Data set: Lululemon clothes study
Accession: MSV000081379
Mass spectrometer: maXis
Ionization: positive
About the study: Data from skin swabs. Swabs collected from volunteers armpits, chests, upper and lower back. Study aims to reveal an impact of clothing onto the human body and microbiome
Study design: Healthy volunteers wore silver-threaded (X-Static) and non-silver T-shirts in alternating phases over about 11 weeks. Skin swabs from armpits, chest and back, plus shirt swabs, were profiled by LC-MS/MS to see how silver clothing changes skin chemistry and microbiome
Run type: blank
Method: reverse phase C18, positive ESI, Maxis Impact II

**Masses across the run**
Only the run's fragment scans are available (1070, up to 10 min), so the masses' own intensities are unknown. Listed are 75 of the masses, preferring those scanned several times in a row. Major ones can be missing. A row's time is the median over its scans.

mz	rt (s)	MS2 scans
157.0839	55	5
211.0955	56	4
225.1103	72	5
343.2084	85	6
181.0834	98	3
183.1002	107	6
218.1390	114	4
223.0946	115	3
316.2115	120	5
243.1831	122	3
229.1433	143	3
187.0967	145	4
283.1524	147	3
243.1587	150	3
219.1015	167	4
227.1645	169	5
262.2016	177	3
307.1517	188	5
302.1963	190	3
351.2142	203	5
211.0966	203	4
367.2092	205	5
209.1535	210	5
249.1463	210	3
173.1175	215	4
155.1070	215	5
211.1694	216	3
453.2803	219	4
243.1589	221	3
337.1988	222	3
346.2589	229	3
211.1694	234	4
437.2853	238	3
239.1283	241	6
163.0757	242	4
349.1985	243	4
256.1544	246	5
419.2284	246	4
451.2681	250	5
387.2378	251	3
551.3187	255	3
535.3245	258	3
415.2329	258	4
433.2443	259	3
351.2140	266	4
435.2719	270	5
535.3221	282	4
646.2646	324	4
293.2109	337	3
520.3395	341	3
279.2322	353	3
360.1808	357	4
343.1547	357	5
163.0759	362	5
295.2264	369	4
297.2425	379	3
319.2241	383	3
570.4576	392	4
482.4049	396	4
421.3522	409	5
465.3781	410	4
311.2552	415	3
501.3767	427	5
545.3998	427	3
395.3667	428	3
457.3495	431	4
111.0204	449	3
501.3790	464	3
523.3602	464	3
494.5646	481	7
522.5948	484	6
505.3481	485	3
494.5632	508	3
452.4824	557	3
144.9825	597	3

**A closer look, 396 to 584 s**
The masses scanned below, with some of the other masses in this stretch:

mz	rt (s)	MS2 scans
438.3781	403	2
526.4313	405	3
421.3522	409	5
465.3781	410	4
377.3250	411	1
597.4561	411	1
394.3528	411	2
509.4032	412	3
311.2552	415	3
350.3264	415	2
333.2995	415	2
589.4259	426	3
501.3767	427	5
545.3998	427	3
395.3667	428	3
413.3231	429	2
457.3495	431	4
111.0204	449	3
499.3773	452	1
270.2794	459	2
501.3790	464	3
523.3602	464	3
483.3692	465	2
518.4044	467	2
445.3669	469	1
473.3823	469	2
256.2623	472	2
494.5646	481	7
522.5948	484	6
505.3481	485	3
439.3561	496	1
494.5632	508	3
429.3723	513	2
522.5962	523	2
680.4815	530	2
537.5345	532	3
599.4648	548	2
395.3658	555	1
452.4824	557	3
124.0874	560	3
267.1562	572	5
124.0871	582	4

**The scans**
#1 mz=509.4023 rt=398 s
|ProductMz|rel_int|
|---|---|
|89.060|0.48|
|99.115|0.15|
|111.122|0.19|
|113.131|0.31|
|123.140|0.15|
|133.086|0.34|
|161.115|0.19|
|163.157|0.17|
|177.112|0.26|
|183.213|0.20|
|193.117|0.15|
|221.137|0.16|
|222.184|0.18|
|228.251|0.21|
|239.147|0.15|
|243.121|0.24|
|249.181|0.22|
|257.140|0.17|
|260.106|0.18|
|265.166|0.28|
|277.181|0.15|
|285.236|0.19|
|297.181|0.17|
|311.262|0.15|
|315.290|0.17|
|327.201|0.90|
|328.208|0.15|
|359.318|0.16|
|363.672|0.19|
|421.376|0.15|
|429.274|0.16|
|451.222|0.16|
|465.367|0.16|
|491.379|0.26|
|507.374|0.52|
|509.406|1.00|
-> Tentative composition C27H57O8+. This scan alone may not settle the call.

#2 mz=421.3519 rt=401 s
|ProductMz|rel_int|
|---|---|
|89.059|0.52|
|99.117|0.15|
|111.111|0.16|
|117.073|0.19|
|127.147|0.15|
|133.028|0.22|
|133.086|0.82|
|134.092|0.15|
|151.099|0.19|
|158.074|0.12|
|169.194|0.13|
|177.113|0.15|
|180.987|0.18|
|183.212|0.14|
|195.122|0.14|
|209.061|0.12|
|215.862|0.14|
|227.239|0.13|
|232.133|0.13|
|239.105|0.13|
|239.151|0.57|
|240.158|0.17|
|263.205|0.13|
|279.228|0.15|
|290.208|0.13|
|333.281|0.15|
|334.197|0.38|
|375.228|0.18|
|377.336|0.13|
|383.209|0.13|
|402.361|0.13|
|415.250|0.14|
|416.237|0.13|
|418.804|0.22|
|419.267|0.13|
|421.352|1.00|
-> Likely formula C23H48O6 ([M+H]+, ion C23H49O6+).

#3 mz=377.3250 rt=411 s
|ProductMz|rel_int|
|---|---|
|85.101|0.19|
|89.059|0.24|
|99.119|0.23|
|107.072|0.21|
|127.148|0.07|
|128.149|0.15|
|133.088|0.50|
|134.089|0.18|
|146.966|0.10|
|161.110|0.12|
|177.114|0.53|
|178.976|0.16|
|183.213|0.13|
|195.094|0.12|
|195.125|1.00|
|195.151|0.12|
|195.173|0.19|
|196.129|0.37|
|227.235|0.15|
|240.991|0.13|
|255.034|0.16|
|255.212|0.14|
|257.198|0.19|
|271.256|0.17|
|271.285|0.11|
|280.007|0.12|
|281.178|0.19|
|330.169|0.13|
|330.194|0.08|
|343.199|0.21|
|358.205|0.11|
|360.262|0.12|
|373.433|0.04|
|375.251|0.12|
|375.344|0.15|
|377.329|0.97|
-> Tentative composition C21H45O5+. Possibly formed in the source.

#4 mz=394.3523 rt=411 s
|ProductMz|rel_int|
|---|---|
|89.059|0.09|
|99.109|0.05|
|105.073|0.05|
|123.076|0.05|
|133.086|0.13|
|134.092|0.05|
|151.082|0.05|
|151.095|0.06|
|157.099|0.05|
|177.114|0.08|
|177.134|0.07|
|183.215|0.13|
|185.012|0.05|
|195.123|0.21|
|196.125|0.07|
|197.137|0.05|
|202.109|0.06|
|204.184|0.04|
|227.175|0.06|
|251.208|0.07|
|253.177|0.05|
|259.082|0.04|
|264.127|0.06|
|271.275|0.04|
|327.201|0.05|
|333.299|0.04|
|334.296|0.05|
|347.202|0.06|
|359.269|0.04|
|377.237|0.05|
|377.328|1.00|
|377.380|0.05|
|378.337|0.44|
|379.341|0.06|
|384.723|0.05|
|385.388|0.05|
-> Tentative composition C21H48NO5+.
Chance of each structure for C21H44O5 [M+NH4]+:
2-[2-[2-(2-tridecoxyethoxy)ethoxy]ethoxy]ethanol, CCCCCCCCCCCCCOCCOCCOCCOCCO: 38%
none of these: 62%
Fragment ions:
151.095: C6H15O4+
195.123: C8H19O5+
333.299: C19H41O4+ (C2H7NO lost)
334.296: C18H40NO4+ (C3H8O lost)
377.328: C21H45O5+ (NH3 lost)

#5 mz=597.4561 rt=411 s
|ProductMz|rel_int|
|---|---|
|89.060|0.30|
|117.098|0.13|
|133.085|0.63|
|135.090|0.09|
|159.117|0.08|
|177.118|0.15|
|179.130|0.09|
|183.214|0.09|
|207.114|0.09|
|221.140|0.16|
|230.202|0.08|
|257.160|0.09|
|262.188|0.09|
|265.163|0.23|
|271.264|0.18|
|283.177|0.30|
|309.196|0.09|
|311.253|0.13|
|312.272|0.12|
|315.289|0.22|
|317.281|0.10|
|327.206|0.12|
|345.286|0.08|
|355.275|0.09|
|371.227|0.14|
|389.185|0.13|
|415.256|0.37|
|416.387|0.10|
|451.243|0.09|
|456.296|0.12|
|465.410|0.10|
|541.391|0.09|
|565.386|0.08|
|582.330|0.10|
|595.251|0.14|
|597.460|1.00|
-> Tentative composition C31H65O10+.
Chance of each structure for C31H64O10 [M+H]+:
CCCCCCCCCCCCCOCCOCCOCCOCCOCCOCCOCCOCCOCCO: 19%
CCCCCCCC(CCCCC)OCCOCCOCCOCCOCCOCCOCCOCCOCCO: 7%
CCCCCCCCCCC(C)COCCOCCOCCOCCOCCOCCOCCOCCOCCO: 4%
none of these: 70%
Fragment ions:
89.060: C4H9O2+
133.085: C6H13O3+
159.117: C12H15+
221.140: C10H21O5+
265.163: C12H25O6+
271.264: C17H35O2+
283.177: C12H27O7+
315.289: C19H39O3+
317.281: C22H37O+
371.227: C16H35O9+
415.256: C18H39O10+
541.391: C27H57O10+ (C4H8 lost)
597.460: C31H65O10+ (precursor)

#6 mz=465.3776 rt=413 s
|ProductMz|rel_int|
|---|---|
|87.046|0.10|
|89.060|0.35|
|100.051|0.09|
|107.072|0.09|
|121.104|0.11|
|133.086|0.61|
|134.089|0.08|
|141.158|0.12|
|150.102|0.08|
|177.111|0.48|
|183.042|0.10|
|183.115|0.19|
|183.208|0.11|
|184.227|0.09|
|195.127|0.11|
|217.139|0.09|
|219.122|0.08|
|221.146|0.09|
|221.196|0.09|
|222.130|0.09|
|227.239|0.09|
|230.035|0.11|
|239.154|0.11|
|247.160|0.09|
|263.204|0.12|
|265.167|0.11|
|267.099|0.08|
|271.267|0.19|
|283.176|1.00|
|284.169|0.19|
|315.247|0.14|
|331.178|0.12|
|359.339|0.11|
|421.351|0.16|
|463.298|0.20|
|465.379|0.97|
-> Tentative composition C25H53O7+.
Chance of each structure for C25H52O7 [M+H]+:
CCCCCCCCCCCCCOCCOCCOCCOCCOCCOCCO: 35%
CCCCCCCCC(CCCC)OCCOCCOCCOCCOCCOCCO: 6%
CCCCCCCC(CCCCC)OCCOCCOCCOCCOCCOCCO: 5%
CC(C)CCCCCCCCCCOCCOCCOCCOCCOCCOCCO: 4%
none of these: 50%
Fragment ions:
87.046: C4H7O2+
107.072: C4H11O3+
183.115: C14H15+
219.122: C10H19O5+
227.239: C15H31O+
265.167: C12H25O6+
283.176: C12H27O7+
421.351: C23H49O6+ (C2H4O lost)
465.379: C25H53O7+ (precursor)

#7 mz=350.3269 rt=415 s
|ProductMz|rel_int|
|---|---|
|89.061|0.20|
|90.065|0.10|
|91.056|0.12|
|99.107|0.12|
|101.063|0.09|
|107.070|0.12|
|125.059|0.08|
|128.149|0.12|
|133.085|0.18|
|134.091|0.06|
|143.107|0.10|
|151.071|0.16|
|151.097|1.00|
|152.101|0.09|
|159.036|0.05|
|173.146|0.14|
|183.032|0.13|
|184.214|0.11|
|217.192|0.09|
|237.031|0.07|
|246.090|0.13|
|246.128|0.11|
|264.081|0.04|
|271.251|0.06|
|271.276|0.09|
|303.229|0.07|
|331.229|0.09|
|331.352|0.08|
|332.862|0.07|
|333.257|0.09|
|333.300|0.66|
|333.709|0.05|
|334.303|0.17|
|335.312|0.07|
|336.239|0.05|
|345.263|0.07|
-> Tentatively 2-[2-(2-tridecoxyethoxy)ethoxy]ethanol, CCCCCCCCCCCCCOCCOCCOCCO or a related isomer (C19H40O4, [M+NH4]+).
Fragment ions:
91.056: C7H7+
107.070: C4H11O3+
143.107: C8H15O2+
151.097: C6H15O4+
333.300: C19H41O4+ (NH3 lost)

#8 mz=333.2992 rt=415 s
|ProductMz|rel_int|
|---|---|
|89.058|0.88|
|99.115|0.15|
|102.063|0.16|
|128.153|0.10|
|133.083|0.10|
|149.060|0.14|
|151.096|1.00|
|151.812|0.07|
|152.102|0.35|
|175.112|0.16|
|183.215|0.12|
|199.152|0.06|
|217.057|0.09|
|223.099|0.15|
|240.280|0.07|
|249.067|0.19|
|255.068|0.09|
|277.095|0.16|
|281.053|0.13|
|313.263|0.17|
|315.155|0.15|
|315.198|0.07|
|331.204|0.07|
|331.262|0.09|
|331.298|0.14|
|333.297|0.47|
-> Comes out with scan 7, and the two masses fit one molecule, C19H40O4, as [M+NH4]+ there and [M+H]+ here. So this ion is probably C19H41O4+.

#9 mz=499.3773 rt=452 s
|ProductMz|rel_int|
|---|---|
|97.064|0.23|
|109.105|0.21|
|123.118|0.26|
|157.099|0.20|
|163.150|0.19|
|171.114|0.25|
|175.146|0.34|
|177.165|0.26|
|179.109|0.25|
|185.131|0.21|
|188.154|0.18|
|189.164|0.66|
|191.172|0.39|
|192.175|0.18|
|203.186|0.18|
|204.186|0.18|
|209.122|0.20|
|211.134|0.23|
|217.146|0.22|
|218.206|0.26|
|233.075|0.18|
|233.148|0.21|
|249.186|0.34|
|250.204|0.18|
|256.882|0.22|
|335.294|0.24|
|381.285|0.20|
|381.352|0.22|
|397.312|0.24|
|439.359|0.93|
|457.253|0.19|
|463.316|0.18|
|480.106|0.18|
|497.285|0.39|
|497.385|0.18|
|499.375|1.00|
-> Tentative composition C32H51O4+. Some main peaks are unassigned, so the spectrum may be mixed.

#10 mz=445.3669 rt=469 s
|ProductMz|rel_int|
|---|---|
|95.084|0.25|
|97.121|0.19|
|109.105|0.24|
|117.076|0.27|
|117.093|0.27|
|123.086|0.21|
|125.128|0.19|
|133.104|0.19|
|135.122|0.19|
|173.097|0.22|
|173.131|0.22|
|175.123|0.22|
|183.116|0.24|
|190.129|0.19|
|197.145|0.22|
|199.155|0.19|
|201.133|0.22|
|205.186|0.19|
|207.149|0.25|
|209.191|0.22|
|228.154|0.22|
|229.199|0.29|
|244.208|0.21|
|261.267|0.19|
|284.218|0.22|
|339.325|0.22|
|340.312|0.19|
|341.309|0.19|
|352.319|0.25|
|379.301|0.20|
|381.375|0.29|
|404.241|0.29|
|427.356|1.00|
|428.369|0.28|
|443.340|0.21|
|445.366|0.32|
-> Tentative composition C29H49O3+. Some main peaks are unassigned, so the spectrum may be mixed.

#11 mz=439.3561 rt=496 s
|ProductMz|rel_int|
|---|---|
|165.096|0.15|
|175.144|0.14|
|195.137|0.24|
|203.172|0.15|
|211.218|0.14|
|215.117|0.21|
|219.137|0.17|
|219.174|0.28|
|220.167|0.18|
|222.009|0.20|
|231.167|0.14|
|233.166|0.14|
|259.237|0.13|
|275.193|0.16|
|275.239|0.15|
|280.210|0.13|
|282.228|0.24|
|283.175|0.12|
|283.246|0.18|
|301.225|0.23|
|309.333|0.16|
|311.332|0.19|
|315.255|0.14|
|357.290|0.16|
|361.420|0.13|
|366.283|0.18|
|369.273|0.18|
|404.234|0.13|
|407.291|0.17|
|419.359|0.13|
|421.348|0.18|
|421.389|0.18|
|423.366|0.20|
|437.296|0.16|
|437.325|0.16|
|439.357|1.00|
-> Tentative composition C30H47O2+. Some main peaks are unassigned, so the spectrum may be mixed.

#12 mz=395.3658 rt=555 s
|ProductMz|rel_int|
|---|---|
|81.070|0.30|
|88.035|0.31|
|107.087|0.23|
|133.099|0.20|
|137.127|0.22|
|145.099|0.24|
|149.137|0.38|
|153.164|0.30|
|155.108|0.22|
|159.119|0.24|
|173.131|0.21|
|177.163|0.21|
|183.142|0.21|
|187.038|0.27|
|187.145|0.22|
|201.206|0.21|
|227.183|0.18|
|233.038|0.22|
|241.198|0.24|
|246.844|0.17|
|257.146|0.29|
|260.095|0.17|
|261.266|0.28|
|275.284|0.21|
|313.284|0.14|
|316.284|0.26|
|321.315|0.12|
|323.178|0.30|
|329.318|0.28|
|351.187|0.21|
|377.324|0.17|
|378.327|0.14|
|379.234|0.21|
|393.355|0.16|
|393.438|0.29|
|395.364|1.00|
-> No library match. No confident formula. Low-mass fragments fit 153.164 C11H21+, 107.087 C8H11+, 81.070 C6H9+.

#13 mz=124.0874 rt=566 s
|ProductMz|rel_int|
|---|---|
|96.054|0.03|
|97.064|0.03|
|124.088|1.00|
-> Tentative composition C6H10N3+. This scan alone may not settle the call.
Chance of each structure for C6H9N3 [M+H]+:
N-ethylpyrimidin-2-amine, CCNc1ncccn1: 11%
4-(azetidin-1-yl)-1H-pyrazole, c1n[nH]cc1N1CCC1: 3%
none of these: 86%
Fragment ions:
96.054: C4H6N3+ (C2H4 lost)
124.088: C6H10N3+ (precursor)

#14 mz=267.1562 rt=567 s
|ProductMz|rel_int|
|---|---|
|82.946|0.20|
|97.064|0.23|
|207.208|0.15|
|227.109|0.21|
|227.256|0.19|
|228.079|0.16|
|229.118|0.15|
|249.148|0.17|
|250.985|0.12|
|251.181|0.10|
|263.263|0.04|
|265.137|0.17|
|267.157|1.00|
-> Tentative composition C15H23O4+. This scan alone may not settle the call.

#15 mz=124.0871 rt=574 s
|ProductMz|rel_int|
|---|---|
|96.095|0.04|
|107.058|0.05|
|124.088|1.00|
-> Composition C6H10N3+; not identified further. This scan alone may not settle the call.

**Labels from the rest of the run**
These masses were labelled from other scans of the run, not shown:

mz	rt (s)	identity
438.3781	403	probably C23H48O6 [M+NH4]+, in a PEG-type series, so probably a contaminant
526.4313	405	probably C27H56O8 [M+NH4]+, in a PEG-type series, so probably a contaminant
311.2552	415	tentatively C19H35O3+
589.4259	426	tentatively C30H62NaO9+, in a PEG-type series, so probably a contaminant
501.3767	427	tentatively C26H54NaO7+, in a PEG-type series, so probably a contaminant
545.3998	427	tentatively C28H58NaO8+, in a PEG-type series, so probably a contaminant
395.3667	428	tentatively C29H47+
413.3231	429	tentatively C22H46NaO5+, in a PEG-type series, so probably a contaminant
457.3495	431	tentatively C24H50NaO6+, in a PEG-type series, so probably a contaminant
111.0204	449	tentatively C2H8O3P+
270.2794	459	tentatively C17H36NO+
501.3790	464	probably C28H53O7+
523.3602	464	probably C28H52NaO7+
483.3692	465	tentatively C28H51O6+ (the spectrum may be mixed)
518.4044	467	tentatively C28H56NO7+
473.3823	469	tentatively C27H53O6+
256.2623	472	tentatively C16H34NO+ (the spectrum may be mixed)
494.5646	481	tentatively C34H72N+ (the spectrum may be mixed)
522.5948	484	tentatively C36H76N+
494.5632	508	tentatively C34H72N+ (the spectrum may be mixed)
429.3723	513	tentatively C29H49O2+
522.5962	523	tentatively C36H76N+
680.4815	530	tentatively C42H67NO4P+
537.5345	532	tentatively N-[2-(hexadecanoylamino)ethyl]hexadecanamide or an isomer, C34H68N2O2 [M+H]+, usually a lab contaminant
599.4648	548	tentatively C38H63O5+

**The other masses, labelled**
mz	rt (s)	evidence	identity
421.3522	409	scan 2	probably C23H48O6 [M+H]+, in a PEG-type series, so probably a contaminant
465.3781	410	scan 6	tentatively C25H53O7+, in a PEG-type series, so probably a contaminant
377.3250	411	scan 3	tentatively C21H45O5+, in a PEG-type series, so probably a contaminant
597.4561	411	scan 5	tentatively C31H65O10+, in a PEG-type series, so probably a contaminant
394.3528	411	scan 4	tentatively C21H48NO5+, in a PEG-type series, so probably a contaminant
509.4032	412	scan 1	tentatively C27H57O8+, in a PEG-type series, so probably a contaminant
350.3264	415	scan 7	tentatively 2-[2-(2-tridecoxyethoxy)ethoxy]ethanol or an isomer, C19H40O4 [M+NH4]+, usually a lab contaminant
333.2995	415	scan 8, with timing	probably [M+H]+ of the molecule that gives 350.3264 (tentatively 2-[2-(2-tridecoxyethoxy)ethoxy]ethanol or an isomer), usually a lab contaminant
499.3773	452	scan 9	tentatively C32H51O4+ (the spectrum may be mixed)
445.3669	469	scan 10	tentatively C29H49O3+ (the spectrum may be mixed)
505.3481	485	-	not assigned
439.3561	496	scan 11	tentatively C30H47O2+ (the spectrum may be mixed)
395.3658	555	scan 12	not assigned
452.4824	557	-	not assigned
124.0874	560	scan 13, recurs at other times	tentatively C6H10N3+ (perhaps background, or a peak's tail)
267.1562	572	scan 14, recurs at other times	tentatively C15H23O4+ (perhaps background, or a peak's tail)
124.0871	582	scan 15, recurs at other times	probably C6H10N3+ (perhaps background, or a peak's tail)

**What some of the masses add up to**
- At 415 s, 2 masses probably come from one molecule, tentatively 2-[2-(2-tridecoxyethoxy)ethoxy]ethanol or an isomer (C19H40O4), usually a lab contaminant: 350.3264 [M+NH4]+ and 333.2995 [M+H]+.